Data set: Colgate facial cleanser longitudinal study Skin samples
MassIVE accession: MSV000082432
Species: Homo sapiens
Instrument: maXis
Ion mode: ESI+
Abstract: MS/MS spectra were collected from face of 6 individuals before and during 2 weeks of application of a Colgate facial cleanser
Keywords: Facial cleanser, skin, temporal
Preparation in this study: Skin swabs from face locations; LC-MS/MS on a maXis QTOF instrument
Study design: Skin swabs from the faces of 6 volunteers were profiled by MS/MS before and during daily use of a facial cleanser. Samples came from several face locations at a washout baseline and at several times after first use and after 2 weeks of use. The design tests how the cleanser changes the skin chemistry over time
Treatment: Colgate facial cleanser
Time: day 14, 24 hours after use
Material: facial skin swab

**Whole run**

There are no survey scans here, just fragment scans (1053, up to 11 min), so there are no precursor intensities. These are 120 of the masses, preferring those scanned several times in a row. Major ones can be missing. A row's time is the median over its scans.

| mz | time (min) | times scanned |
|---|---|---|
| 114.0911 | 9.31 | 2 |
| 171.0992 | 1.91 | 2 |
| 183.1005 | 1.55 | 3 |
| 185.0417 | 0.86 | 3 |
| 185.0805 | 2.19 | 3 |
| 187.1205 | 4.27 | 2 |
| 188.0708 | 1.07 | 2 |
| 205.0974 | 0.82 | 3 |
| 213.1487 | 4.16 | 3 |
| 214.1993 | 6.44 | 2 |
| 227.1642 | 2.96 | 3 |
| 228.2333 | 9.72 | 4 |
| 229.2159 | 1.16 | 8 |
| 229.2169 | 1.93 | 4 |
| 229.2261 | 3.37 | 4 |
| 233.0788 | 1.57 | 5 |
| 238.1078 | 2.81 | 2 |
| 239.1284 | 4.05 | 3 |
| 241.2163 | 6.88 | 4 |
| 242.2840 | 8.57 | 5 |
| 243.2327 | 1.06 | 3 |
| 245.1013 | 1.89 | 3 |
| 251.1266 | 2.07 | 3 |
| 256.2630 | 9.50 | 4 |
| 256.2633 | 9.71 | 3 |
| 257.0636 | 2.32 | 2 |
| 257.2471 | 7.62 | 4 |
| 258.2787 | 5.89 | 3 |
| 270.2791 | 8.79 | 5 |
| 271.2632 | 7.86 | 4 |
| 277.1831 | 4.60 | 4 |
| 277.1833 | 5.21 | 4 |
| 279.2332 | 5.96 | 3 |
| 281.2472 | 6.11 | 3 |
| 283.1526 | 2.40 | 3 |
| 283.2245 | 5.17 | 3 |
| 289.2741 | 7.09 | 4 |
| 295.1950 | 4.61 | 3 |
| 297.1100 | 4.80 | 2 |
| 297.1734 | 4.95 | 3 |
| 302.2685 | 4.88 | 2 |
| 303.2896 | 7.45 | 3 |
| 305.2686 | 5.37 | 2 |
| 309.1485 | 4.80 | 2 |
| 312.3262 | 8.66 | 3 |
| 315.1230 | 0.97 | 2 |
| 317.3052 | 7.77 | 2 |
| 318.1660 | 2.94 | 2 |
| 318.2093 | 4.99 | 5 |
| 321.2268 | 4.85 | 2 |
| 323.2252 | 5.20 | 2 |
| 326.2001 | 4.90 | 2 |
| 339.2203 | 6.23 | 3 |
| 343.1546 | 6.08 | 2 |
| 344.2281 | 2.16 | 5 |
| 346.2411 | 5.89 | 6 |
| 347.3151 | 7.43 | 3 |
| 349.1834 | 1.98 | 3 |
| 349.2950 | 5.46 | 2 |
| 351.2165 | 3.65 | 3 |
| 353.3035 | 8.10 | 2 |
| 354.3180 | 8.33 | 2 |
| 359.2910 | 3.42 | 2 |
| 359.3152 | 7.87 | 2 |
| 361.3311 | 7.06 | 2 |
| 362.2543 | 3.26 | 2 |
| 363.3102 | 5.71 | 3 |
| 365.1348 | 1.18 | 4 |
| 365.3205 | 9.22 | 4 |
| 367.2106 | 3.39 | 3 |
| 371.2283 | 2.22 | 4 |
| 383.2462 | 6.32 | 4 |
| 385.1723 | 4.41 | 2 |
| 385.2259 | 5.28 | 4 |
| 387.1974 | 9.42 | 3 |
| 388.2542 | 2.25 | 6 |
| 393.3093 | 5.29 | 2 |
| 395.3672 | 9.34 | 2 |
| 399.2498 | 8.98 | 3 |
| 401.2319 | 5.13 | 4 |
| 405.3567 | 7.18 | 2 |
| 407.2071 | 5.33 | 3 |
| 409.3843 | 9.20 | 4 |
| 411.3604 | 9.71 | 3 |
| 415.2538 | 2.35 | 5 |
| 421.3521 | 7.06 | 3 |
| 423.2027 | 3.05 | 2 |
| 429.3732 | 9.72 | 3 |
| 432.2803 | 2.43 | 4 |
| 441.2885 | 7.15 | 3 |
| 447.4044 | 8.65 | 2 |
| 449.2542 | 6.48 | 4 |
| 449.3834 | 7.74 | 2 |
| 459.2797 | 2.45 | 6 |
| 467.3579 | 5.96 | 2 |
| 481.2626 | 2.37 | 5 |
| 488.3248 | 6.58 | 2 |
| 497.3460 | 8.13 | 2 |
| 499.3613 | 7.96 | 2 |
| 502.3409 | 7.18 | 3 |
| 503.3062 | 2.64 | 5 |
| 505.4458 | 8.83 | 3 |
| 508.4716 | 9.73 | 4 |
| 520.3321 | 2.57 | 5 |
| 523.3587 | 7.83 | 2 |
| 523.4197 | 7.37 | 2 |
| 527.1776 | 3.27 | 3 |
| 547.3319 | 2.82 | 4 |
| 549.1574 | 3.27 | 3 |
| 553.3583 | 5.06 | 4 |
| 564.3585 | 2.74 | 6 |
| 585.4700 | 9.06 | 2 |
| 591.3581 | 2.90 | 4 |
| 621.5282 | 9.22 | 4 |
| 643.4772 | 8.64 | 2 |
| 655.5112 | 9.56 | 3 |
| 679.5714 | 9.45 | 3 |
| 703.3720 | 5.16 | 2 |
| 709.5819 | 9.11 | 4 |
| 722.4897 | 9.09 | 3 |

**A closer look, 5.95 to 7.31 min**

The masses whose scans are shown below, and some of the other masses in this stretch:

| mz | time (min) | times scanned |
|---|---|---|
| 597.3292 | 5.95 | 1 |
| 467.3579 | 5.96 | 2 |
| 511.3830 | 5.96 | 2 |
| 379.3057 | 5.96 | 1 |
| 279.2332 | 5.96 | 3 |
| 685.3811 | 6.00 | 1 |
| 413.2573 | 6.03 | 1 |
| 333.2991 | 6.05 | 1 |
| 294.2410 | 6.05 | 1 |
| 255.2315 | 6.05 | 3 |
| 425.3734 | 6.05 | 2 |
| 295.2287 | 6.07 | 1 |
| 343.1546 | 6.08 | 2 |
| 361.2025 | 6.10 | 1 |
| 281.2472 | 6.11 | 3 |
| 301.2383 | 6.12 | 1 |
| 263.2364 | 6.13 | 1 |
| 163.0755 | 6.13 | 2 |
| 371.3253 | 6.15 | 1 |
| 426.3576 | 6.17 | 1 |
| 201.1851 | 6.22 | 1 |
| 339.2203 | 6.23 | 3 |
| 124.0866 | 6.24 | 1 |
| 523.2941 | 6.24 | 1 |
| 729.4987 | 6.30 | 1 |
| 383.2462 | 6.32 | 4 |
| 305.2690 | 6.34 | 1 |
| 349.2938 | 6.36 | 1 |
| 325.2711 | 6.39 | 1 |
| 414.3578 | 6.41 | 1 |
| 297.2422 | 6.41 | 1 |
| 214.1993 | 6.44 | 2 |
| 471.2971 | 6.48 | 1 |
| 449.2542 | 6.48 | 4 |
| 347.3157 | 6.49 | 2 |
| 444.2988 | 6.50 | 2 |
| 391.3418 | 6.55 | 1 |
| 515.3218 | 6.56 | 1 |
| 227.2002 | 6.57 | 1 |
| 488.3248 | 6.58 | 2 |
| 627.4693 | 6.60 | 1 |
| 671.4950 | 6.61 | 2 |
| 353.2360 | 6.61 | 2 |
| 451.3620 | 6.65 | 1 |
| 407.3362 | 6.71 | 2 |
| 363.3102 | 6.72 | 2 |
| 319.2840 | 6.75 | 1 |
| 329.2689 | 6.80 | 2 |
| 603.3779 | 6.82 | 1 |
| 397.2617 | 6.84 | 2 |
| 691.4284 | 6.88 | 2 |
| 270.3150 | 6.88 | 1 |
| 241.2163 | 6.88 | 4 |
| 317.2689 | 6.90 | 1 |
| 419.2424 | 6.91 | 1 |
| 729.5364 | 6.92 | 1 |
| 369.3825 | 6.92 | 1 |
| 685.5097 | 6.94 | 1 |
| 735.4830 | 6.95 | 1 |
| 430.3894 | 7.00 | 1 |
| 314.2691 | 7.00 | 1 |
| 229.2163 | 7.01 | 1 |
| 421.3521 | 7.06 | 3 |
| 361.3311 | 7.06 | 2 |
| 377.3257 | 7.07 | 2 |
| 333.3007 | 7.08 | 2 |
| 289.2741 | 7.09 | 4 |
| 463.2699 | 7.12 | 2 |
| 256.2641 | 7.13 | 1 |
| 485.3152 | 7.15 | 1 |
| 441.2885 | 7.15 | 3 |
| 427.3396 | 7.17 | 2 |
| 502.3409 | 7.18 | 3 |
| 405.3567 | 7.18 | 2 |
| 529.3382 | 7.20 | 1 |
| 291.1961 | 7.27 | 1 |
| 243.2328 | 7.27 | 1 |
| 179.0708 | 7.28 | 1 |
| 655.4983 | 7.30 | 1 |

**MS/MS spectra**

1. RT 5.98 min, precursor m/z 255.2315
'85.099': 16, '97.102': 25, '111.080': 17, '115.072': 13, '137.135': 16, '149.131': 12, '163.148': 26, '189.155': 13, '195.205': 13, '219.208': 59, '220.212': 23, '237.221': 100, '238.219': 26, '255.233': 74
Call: Ion C16H31O2+, likely [M+H]+ of C16H30O2; structure open.

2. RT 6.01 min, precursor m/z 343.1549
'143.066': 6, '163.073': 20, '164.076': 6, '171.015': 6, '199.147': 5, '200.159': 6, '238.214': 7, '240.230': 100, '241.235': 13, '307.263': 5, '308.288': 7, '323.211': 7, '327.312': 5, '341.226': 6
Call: Ion formula C20H23O5+; adduct and structure open. This scan alone may not settle the call. Much of the strong signal is not assigned to this ion.

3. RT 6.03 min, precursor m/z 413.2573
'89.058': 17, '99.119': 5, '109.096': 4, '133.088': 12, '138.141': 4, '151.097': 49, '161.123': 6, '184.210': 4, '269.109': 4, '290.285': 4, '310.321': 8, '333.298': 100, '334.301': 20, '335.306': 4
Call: Tentatively 2-[2-(2-tridecoxyethoxy)ethoxy]ethyl hydrogen sulfate, CCCCCCCCCCCCCOCCOCCOCCOS(=O)(=O)O or a related isomer (C19H40O7S, [M+H]+). This scan alone may not settle the call. Estimated probability 0.64.
Peak formulas, by exact mass:
  151.097 = C6H15O4+
  333.298 = C19H41O4+ loss of SO3

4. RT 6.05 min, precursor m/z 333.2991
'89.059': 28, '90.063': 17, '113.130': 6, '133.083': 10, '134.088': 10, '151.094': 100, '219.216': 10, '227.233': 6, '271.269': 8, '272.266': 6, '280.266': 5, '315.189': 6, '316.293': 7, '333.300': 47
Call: Tentative composition C19H41O4+. This scan alone may not settle the call. Much of the strong signal is not assigned to this ion.

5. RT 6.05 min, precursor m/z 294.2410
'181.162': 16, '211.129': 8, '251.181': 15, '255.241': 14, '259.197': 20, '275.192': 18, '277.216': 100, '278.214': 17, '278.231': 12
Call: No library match. Candidate ion formulas, none certain: C18H32NO2+, score 0.09. Neutral losses: NH3 to 277.216.

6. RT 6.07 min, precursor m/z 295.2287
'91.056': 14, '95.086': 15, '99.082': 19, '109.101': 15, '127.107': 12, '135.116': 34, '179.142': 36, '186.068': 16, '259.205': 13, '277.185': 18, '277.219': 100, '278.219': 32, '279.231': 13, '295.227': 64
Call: Tentative composition C18H31O3+. This scan alone may not settle the call.

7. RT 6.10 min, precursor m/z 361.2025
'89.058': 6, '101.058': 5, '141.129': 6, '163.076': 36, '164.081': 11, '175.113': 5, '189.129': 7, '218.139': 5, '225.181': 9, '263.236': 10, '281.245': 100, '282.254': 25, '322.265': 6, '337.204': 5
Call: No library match. No confident formula. Neutral losses: SO3 to 281.245. Fragments with one fitting formula: 89.058 C4H9O2+.

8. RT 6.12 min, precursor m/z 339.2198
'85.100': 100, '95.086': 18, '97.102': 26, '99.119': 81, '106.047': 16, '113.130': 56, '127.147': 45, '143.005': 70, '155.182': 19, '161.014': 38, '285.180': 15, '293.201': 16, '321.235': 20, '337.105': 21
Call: Tentative composition C16H35O5S+. Much of the strong signal is not assigned to this ion.

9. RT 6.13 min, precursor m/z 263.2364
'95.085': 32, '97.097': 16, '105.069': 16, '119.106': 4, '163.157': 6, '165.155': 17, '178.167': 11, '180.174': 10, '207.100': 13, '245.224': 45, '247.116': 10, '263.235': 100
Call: Tentative composition C18H31O+.

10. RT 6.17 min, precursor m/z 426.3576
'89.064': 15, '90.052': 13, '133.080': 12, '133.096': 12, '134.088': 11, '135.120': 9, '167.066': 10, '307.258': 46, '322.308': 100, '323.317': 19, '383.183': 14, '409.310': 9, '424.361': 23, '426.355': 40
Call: Tentative composition C25H48NO4+. This scan alone may not settle the call.

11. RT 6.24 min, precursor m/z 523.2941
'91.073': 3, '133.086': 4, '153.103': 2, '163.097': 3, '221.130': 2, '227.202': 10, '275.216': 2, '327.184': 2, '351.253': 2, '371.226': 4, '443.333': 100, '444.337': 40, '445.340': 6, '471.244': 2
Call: Tentatively CCCCCCCCCCCCCOCCOCCOCCOCCOCCOS(=O)(=O)O or a related isomer (C23H48O9S, [M+Na]+). Estimated probability 0.59. Likely class: Organic sulfuric acids and derivatives.
Peak formulas, by exact mass:
  227.202 = C14H27O2+
  443.333 = C23H48NaO6+ loss of SO3

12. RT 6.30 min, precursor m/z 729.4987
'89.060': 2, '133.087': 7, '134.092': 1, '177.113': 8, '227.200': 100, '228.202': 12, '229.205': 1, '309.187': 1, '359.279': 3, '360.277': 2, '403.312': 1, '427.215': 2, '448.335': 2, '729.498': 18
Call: [M+H]+ of C36H72O14; probably CCCCCCCCCCCC(=O)OCCOCCOCCOCCOCCOCCOCCOCCOCCOCCOCCOCCO or a near isomer. Estimated probability 0.73. Likely class: Fatty Acyls.
Peak formulas, by exact mass:
  133.087 = C6H13O3+
  177.113 = C8H17O4+
  227.200 = C14H27O2+
  729.498 = C36H73O14+ precursor

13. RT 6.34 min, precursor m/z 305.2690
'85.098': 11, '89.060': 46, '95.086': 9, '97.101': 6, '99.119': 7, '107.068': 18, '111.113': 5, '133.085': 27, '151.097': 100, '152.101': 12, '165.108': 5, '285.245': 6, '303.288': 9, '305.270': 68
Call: Ion C17H37O4+, likely [M+H]+ of C17H36O4; structure open. This scan alone may not settle the call. Estimated probability 0.88.
Possible structures for C17H36O4 [M+H]+ (probability):
  2-[2-(2-undecoxyethoxy)ethoxy]ethanol, CCCCCCCCCCCOCCOCCOCCO (0.24)
  2-[2-[2-(3-methyldecoxy)ethoxy]ethoxy]ethanol, CCCCCCCC(C)CCOCCOCCOCCO (0.04)
  2-[2-[2-(2-methyldecoxy)ethoxy]ethoxy]ethanol, CCCCCCCCC(C)COCCOCCOCCO (0.03)
  2-[2-(2-undecan-5-yloxyethoxy)ethoxy]ethanol, CCCCCCC(CCCC)OCCOCCOCCO (0.03)
  other (0.66)
Peak formulas, by exact mass:
  95.086 = C7H11+
  97.101 = C7H13+
  151.097 = C6H15O4+ loss of C11H22
  305.270 = C17H37O4+ precursor

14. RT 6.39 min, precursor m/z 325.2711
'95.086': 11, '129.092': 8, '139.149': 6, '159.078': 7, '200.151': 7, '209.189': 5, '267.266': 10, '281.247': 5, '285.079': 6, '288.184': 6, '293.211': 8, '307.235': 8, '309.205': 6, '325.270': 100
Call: Tentative composition C20H37O3+. This scan alone may not settle the call.

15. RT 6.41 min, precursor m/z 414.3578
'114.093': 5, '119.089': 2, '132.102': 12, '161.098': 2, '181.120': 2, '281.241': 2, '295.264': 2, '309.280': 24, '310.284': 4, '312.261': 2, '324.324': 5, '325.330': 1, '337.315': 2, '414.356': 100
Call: Tentative composition C24H48NO4+. This scan alone may not settle the call. Estimated probability 0.79.
Peak formulas, by exact mass:
  132.102 = C6H14NO2+
  295.264 = C19H35O2+ loss of C5H13NO2
  309.280 = C20H37O2+ loss of C4H11NO2
  324.324 = C21H42NO+ loss of C3H6O3
  414.356 = C24H48NO4+ precursor

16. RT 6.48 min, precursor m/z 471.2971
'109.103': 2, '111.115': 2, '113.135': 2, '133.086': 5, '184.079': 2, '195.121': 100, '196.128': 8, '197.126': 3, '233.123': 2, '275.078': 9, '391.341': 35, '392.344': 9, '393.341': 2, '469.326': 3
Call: Tentatively CCCCCCCCCCCCCCOCCOCCOCCOCCOS(=O)(=O)O or a related isomer (C22H46O8S, [M+H]+). Estimated probability 0.60. Likely class: Organic sulfuric acids and derivatives.
Peak formulas, by exact mass:
  133.086 = C6H13O3+
  275.078 = C8H19O8S+ loss of C14H28
  391.341 = C22H47O5+ loss of SO3

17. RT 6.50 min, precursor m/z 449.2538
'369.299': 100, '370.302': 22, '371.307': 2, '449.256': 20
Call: [M+Na]+ of C20H42O7S; probably 2-[2-(2-tetradecoxyethoxy)ethoxy]ethyl hydrogen sulfate, CCCCCCCCCCCCCCOCCOCCOCCOS(=O)(=O)O or a near isomer. Estimated probability 0.79. Likely class: Organic sulfuric acids and derivatives.
Peak formulas, by exact mass:
  369.299 = C20H42NaO4+ loss of SO3
  449.256 = C20H42NaO7S+ precursor

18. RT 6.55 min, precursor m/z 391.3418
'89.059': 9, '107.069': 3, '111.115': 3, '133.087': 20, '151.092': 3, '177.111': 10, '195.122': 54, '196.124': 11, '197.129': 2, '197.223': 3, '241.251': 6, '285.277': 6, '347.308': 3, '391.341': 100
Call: Tentatively 2-[2-[2-(2-tetradecoxyethoxy)ethoxy]ethoxy]ethanol, CCCCCCCCCCCCCCOCCOCCOCCOCCO or a related isomer (C22H46O5, [M+H]+). Estimated probability 0.52. Likely class: Organooxygen compounds.
Possible structures for C22H46O5 [M+H]+ (probability):
  2-[2-[2-(2-tetradecoxyethoxy)ethoxy]ethoxy]ethanol, CCCCCCCCCCCCCCOCCOCCOCCOCCO (0.34)
  other (0.66)
Peak formulas, by exact mass:
  195.122 = C8H19O5+ loss of C14H28
  241.251 = C16H33O+ loss of C6H14O4
  285.277 = C18H37O2+ loss of C4H10O3
  391.341 = C22H47O5+ precursor

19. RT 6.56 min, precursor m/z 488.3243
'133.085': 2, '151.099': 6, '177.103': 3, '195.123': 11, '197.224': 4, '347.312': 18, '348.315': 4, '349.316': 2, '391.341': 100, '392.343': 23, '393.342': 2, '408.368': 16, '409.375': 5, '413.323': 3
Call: Tentatively CCCCCCCCCCCCCCOCCOCCOCCOCCOS(=O)(=O)O or a related isomer (C22H46O8S, [M+NH4]+). Estimated probability 0.61. Likely class: Organic sulfuric acids and derivatives.
Peak formulas, by exact mass:
  195.123 = C8H19O5+
  347.312 = C20H43O4+ loss of C2H7NO4S
  391.341 = C22H47O5+ loss of H3NO3S

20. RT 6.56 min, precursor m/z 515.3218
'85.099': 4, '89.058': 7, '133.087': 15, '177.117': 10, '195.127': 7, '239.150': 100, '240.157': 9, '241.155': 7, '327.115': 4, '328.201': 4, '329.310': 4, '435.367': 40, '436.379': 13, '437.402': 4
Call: Ion C24H51O9S+, likely [M+H]+ of C24H50O9S; structure open. This scan alone may not settle the call. Estimated probability 0.80.
Possible structures for C24H50O9S [M+H]+ (probability):
  CCCCCCCCCCCCCCOCCOCCOCCOCCOCCOS(=O)(=O)O (0.43)
  other (0.57)
Peak formulas, by exact mass:
  133.087 = C6H13O3+
  239.150 = C10H23O6+
  435.367 = C24H51O6+ loss of SO3

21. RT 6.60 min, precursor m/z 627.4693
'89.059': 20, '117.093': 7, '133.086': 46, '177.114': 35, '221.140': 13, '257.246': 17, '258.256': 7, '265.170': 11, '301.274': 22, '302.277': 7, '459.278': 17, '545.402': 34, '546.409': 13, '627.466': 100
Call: Ion C32H67O11+, likely [M+H]+ of C32H66O11; structure open. Estimated probability 0.88. Likely class: Organooxygen compounds.
Possible structures for C32H66O11 [M+H]+ (probability):
  CCCCCCCCCCCCOCCOCCOCCOCCOCCOCCOCCOCCOCCOCCO (0.38)
  other (0.62)
Peak formulas, by exact mass:
  89.059 = C4H9O2+
  133.086 = C6H13O3+
  257.246 = C16H33O2+
  301.274 = C18H37O3+
  459.278 = C20H43O11+ loss of C12H24
  545.402 = C30H57O8+
  627.466 = C32H67O11+ precursor

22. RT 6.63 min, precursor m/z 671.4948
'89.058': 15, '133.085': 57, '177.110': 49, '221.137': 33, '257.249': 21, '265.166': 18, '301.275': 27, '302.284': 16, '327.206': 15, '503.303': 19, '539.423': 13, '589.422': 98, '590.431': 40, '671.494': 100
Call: Tentative composition C34H71O12+. This scan alone may not settle the call.

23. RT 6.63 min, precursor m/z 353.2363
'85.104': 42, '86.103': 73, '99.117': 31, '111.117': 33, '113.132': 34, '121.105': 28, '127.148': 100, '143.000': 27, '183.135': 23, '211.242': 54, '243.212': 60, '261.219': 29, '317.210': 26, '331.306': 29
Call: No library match. No confident formula. Fragments with one fitting formula: 127.148 C9H19+, 113.132 C8H17+, 111.117 C8H15+, 99.117 C7H15+.

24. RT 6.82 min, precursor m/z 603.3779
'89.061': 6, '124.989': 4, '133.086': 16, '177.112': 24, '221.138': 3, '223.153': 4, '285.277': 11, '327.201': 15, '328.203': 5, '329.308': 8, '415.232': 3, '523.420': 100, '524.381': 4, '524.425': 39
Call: Tentatively CCCCCCCCCCCCCCOCCOCCOCCOCCOCCOCCOCCOS(=O)(=O)O or a related isomer (C28H58O11S, [M+H]+). Estimated probability 0.50. Likely class: Organic sulfuric acids and derivatives.
Peak formulas, by exact mass:
  89.061 = C4H9O2+
  124.989 = C2H5O4S+
  133.086 = C6H13O3+
  177.112 = C8H17O4+
  285.277 = C18H37O2+
  523.420 = C28H59O8+ loss of SO3

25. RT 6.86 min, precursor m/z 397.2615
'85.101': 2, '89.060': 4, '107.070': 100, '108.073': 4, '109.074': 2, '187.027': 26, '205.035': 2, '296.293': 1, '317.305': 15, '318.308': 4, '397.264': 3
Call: Tentatively 2-(2-pentadecoxyethoxy)ethyl hydrogen sulfate, CCCCCCCCCCCCCCCOCCOCCOS(=O)(=O)O or a related isomer (C19H40O6S, [M+H]+). Estimated probability 0.62.
Peak formulas, by exact mass:
  89.060 = C4H9O2+
  107.070 = C4H11O3+
  187.027 = C4H11O6S+
  317.305 = C19H41O3+ loss of SO3
  397.264 = C19H41O6S+ precursor

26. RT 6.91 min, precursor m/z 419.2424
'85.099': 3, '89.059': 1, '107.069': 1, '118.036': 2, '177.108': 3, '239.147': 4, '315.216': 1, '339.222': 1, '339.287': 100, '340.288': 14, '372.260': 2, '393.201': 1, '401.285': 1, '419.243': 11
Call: Elutes with scan 25, and together they fit one molecule, C19H40O6S, as [M+H]+ there and [M+Na]+ here. Tentatively 2-(2-pentadecoxyethoxy)ethyl hydrogen sulfate, CCCCCCCCCCCCCCCOCCOCCOS(=O)(=O)O or a related isomer (C19H40O6S, [M+Na]+). This ion alone may not settle the call. Estimated probability 0.56.
Peak formulas, by exact mass:
  339.287 = C19H40NaO3+ loss of SO3
  419.243 = C19H40NaO6S+ precursor

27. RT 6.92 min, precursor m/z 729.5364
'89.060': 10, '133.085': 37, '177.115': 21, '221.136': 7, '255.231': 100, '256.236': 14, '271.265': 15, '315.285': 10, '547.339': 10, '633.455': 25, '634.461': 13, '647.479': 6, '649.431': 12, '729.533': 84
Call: Tentative composition C37H77O13+. Estimated probability 0.74. Likely class: Organooxygen compounds.
Peak formulas, by exact mass:
  89.060 = C4H9O2+
  133.085 = C6H13O3+
  221.136 = C10H21O5+
  255.231 = C16H31O2+
  271.265 = C17H35O2+
  633.455 = C34H65O10+
  729.533 = C37H77O13+ precursor

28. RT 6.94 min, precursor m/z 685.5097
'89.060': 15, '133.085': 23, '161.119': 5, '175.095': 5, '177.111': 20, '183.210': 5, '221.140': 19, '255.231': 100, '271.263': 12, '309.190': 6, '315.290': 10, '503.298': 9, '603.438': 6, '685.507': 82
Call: Ion C35H73O12+, likely [M+H]+ of C35H72O12; structure open. Estimated probability 0.78. Likely class: Organooxygen compounds.
Possible structures for C35H72O12 [M+H]+ (probability):
  CCCCCCCCCCCCCOCCOCCOCCOCCOCCOCCOCCOCCOCCOCCOCCO (0.32)
  other (0.68)
Peak formulas, by exact mass:
  89.060 = C4H9O2+
  133.085 = C6H13O3+
  175.095 = C8H15O4+
  177.111 = C8H17O4+
  183.210 = C13H27+
  255.231 = C16H31O2+
  271.263 = C17H35O2+
  309.190 = C14H29O7+
  315.290 = C19H39O3+
  685.507 = C35H73O12+ precursor

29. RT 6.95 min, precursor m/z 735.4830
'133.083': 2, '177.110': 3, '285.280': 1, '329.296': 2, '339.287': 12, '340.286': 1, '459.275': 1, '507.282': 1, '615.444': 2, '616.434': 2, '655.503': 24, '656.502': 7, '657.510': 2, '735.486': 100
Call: Tentatively CCCCCCCCCCCCCC(=O)OCCOCCOCCOCCOCCOCCOCCOCCOCCOCCOCCO or a related isomer (C36H72O13, [M+Na]+). This ion alone may not settle the call. Estimated probability 0.67.
Peak formulas, by exact mass:
  285.280 = C18H37O2+
  655.503 = C34H71O11+ loss of C2HNaO2
  735.486 = C36H72NaO13+ precursor

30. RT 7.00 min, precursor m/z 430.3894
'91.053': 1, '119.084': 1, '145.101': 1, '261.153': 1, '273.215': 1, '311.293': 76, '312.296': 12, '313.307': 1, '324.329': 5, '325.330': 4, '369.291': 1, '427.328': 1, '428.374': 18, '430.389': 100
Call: Tentatively bis(2-hydroxyethyl)-methyl-(2-octadecanoyloxyethyl)azanium, CCCCCCCCCCCCCCCCCC(=O)OCC[N+](C)(CCO)CCO or a related isomer (C25H52NO4, [M]+). Estimated probability 0.59.
Peak formulas, by exact mass:
  311.293 = C20H39O2+ loss of C5H13NO2
  430.389 = C25H52NO4+ precursor

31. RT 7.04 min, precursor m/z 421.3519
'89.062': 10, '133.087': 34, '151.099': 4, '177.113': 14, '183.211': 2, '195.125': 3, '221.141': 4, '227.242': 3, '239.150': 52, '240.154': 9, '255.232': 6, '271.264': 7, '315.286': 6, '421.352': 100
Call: Ion C23H49O6+, likely [M+H]+ of C23H48O6; structure open. Estimated probability 0.91. Likely class: Organooxygen compounds. This scan alone may not settle the call.
Possible structures for C23H48O6 [M+H]+ (probability):
  2-[2-[2-[2-(2-tridecoxyethoxy)ethoxy]ethoxy]ethoxy]ethanol, CCCCCCCCCCCCCOCCOCCOCCOCCOCCO (0.27)
  CC(C)CCCCCCCCCCOCCOCCOCCOCCOCCO (0.05)
  other (0.68)
Peak formulas, by exact mass:
  183.211 = C13H27+
  239.150 = C10H23O6+ loss of C13H26
  271.264 = C17H35O2+ loss of C6H14O4
  315.286 = C19H39O3+ loss of C4H10O3
  421.352 = C23H49O6+ precursor

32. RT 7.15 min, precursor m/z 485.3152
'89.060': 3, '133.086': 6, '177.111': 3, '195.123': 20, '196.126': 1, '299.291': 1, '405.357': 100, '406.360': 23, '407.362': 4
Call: Tentatively CCCCCCCCCCCCCCCOCCOCCOCCOCCOS(=O)(=O)O or a related isomer (C23H48O8S, [M+H]+). Estimated probability 0.52. Likely class: Organic sulfuric acids and derivatives.
Peak formulas, by exact mass:
  133.086 = C6H13O3+
  195.123 = C8H19O5+
  405.357 = C23H49O5+ loss of SO3

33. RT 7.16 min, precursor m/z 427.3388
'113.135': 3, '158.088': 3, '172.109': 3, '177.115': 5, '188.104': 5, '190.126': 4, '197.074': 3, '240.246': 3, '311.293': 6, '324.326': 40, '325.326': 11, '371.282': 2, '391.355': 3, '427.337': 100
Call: Tentative composition C23H48NaO5+. This ion alone may not settle the call.

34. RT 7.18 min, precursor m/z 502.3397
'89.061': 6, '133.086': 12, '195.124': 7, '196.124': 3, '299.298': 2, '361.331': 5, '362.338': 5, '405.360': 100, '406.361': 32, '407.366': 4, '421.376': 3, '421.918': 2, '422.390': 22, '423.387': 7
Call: Comes out with scan 32, and together they fit one molecule, C23H48O8S, as [M+H]+ there and [M+NH4]+ here. Tentatively CCCCCCCCCCCCCCCOCCOCCOCCOCCOS(=O)(=O)O or a related isomer (C23H48O8S, [M+NH4]+). Estimated probability 0.62. Likely class: Organic sulfuric acids and derivatives.
Peak formulas, by exact mass:
  89.061 = C4H9O2+
  133.086 = C6H13O3+
  195.124 = C8H19O5+
  361.331 = C21H45O4+ loss of C2H7NO4S
  405.360 = C23H49O5+ loss of H3NO3S

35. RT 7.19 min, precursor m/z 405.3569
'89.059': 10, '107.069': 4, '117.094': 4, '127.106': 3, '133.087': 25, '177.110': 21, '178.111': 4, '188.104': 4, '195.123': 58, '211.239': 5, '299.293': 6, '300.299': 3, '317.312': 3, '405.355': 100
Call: Ion C23H49O5+, likely [M+H]+ of C23H48O5; structure open. This scan alone may not settle the call. Estimated probability 0.75.
Possible structures for C23H48O5 [M+H]+ (probability):
  2-[2-[2-(2-pentadecoxyethoxy)ethoxy]ethoxy]ethanol, CCCCCCCCCCCCCCCOCCOCCOCCOCCO (0.37)
  CC(C)CCCC(C)CCCC(C)CCOCCOCCOCCOCCO (0.03)
  other (0.60)
Peak formulas, by exact mass:
  107.069 = C4H11O3+
  195.123 = C8H19O5+
  299.293 = C19H39O2+ loss of C4H10O3
  405.355 = C23H49O5+ precursor

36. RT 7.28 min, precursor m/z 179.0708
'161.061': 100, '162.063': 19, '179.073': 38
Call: Tentative composition C10H11O3+. This scan alone may not settle the call.

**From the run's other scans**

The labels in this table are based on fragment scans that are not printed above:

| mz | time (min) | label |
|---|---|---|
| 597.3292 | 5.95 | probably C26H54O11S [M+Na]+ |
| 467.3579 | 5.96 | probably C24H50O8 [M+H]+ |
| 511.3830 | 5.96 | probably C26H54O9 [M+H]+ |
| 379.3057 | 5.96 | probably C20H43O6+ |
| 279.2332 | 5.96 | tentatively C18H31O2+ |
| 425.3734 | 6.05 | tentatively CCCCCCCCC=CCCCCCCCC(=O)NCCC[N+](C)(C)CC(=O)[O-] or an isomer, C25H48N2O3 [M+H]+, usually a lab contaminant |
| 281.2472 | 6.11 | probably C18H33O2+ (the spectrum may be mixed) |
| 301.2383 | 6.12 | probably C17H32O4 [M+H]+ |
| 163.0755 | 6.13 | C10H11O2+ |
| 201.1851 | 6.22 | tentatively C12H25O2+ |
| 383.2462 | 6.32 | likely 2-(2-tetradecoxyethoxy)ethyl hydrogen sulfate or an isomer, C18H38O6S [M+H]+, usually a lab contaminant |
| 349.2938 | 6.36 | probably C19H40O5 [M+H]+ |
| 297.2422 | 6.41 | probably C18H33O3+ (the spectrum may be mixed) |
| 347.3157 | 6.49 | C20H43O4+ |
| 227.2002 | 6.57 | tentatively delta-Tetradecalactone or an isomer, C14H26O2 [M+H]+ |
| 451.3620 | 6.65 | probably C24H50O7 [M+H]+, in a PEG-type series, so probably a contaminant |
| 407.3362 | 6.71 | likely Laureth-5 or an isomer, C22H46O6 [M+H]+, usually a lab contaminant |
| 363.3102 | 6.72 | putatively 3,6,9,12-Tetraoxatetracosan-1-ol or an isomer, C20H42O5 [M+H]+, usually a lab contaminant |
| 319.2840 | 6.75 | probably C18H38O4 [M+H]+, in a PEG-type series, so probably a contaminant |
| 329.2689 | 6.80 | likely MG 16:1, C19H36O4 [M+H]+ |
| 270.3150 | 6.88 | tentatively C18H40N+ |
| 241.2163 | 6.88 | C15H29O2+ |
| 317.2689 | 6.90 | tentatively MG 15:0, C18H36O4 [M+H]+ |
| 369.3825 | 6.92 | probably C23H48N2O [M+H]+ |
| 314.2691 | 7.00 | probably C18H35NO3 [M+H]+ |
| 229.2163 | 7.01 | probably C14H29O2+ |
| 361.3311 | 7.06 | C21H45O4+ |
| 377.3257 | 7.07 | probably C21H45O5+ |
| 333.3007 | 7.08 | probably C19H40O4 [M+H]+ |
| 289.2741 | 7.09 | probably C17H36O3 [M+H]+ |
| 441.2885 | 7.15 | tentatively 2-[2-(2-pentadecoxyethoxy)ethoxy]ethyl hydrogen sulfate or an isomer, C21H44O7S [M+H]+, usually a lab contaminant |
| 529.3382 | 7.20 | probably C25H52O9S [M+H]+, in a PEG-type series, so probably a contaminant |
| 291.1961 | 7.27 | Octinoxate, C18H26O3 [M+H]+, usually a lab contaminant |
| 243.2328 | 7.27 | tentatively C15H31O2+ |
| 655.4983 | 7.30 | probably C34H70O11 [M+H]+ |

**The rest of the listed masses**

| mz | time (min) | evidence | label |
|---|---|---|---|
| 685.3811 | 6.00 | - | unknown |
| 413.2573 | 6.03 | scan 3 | tentatively 2-[2-(2-tridecoxyethoxy)ethoxy]ethyl hydrogen sulfate or an isomer, C19H40O7S [M+H]+, usually a lab contaminant |
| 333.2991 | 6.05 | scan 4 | tentatively C19H41O4+ (the spectrum may be mixed) |
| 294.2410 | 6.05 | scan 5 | unknown |
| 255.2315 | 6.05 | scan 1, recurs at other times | probably C16H30O2 [M+H]+ (perhaps background, or a peak's tail) |
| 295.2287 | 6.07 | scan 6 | tentatively C18H31O3+ |
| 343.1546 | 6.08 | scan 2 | probably C20H23O5+ (the spectrum may be mixed) |
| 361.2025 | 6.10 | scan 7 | unknown |
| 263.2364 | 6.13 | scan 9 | tentatively C18H31O+ |
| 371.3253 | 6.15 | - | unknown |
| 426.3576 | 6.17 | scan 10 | tentatively C25H48NO4+ |
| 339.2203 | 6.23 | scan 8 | tentatively C16H35O5S+ (the spectrum may be mixed) |
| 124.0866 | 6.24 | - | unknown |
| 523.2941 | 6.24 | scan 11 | tentatively CCCCCCCCCCCCCOCCOCCOCCOCCOCCOS(=O)(=O)O or an isomer, C23H48O9S [M+Na]+, usually a lab contaminant |
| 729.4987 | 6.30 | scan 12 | likely CCCCCCCCCCCC(=O)OCCOCCOCCOCCOCCOCCOCCOCCOCCOCCOCCOCCO or an isomer, C36H72O14 [M+H]+, usually a lab contaminant |
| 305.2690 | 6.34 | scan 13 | probably C17H36O4 [M+H]+ |
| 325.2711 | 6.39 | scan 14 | tentatively C20H37O3+ |
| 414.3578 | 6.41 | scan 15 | tentatively C24H48NO4+ |
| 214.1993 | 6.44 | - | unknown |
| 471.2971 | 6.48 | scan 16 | tentatively CCCCCCCCCCCCCCOCCOCCOCCOCCOS(=O)(=O)O or an isomer, C22H46O8S [M+H]+, usually a lab contaminant |
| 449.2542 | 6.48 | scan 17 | likely 2-[2-(2-tetradecoxyethoxy)ethoxy]ethyl hydrogen sulfate or an isomer, C20H42O7S [M+Na]+, usually a lab contaminant |
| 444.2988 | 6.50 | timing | probably [M+NH4]+ of the molecule that gives 449.2542 (C20H42O7S), usually a lab contaminant |
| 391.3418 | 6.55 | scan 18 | tentatively 2-[2-[2-(2-tetradecoxyethoxy)ethoxy]ethoxy]ethanol or an isomer, C22H46O5 [M+H]+, usually a lab contaminant |
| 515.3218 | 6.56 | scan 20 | probably C24H50O9S [M+H]+ |
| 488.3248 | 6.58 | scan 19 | tentatively CCCCCCCCCCCCCCOCCOCCOCCOCCOS(=O)(=O)O or an isomer, C22H46O8S [M+NH4]+, usually a lab contaminant |
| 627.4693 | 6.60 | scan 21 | probably C32H66O11 [M+H]+ |
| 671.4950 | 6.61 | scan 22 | tentatively C34H71O12+ |
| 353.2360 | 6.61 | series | probably an ethoxylated polymer, one of a series with steps of C2H4O |
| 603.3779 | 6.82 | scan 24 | tentatively CCCCCCCCCCCCCCOCCOCCOCCOCCOCCOCCOCCOS(=O)(=O)O or an isomer, C28H58O11S [M+H]+, usually a lab contaminant |
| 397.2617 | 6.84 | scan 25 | tentatively 2-(2-pentadecoxyethoxy)ethyl hydrogen sulfate or an isomer, C19H40O6S [M+H]+, usually a lab contaminant |
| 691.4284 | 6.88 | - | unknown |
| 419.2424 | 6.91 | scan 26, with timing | probably [M+Na]+ of the molecule that gives 397.2617 (C19H40O6S), usually a lab contaminant |
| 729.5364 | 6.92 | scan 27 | tentatively C37H77O13+ |
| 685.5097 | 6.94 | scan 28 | probably C35H72O12 [M+H]+ |
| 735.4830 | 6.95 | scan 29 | tentatively CCCCCCCCCCCCCC(=O)OCCOCCOCCOCCOCCOCCOCCOCCOCCOCCOCCO or an isomer, C36H72O13 [M+Na]+, usually a lab contaminant |
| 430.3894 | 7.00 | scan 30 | tentatively bis(2-hydroxyethyl)-methyl-(2-octadecanoyloxyethyl)azanium or an isomer, C25H52NO4 [M]+, usually a lab contaminant |
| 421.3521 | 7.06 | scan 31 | probably C23H48O6 [M+H]+ |
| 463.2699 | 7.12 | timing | probably [M+Na]+ of the molecule that gives 441.2885 (C21H44O7S), usually a lab contaminant |
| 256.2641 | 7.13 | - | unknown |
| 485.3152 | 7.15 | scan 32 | tentatively CCCCCCCCCCCCCCCOCCOCCOCCOCCOS(=O)(=O)O or an isomer, C23H48O8S [M+H]+, usually a lab contaminant |
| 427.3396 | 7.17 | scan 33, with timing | probably [M+Na]+ of the molecule that gives 405.3567 (C23H48O5) |
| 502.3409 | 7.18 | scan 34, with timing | probably [M+NH4]+ of the molecule that gives 485.3152 (tentatively CCCCCCCCCCCCCCCOCCOCCOCCOCCOS(=O)(=O)O or an isomer), usually a lab contaminant |
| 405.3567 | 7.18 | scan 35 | probably C23H48O5 [M+H]+ |
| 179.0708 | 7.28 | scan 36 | tentatively C10H11O3+ |

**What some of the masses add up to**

- At 6.48 min, 2 masses probably come from one molecule, likely 2-[2-(2-tetradecoxyethoxy)ethoxy]ethyl hydrogen sulfate or an isomer (C20H42O7S), usually a lab contaminant: 449.2542 [M+Na]+ and 444.2988 [M+NH4]+.
- At 6.84 min, 2 masses probably come from one molecule, tentatively 2-(2-pentadecoxyethoxy)ethyl hydrogen sulfate or an isomer (C19H40O6S), usually a lab contaminant: 397.2617 [M+H]+ and 419.2424 [M+Na]+.
- At 7.15 min, 2 masses probably come from one molecule, tentatively CCCCCCCCCCCCCCCOCCOCCOCCOCCOS(=O)(=O)O or an isomer (C23H48O8S), usually a lab contaminant: 485.3152 [M+H]+ and 502.3409 [M+NH4]+.
- At 7.15 min, 2 masses probably come from one molecule, tentatively 2-[2-(2-pentadecoxyethoxy)ethoxy]ethyl hydrogen sulfate or an isomer (C21H44O7S), usually a lab contaminant: 441.2885 [M+H]+ and 463.2699 [M+Na]+.
- At 7.18 min, 2 masses probably come from one molecule, C23H48O5: 405.3567 [M+H]+ and 427.3396 [M+Na]+.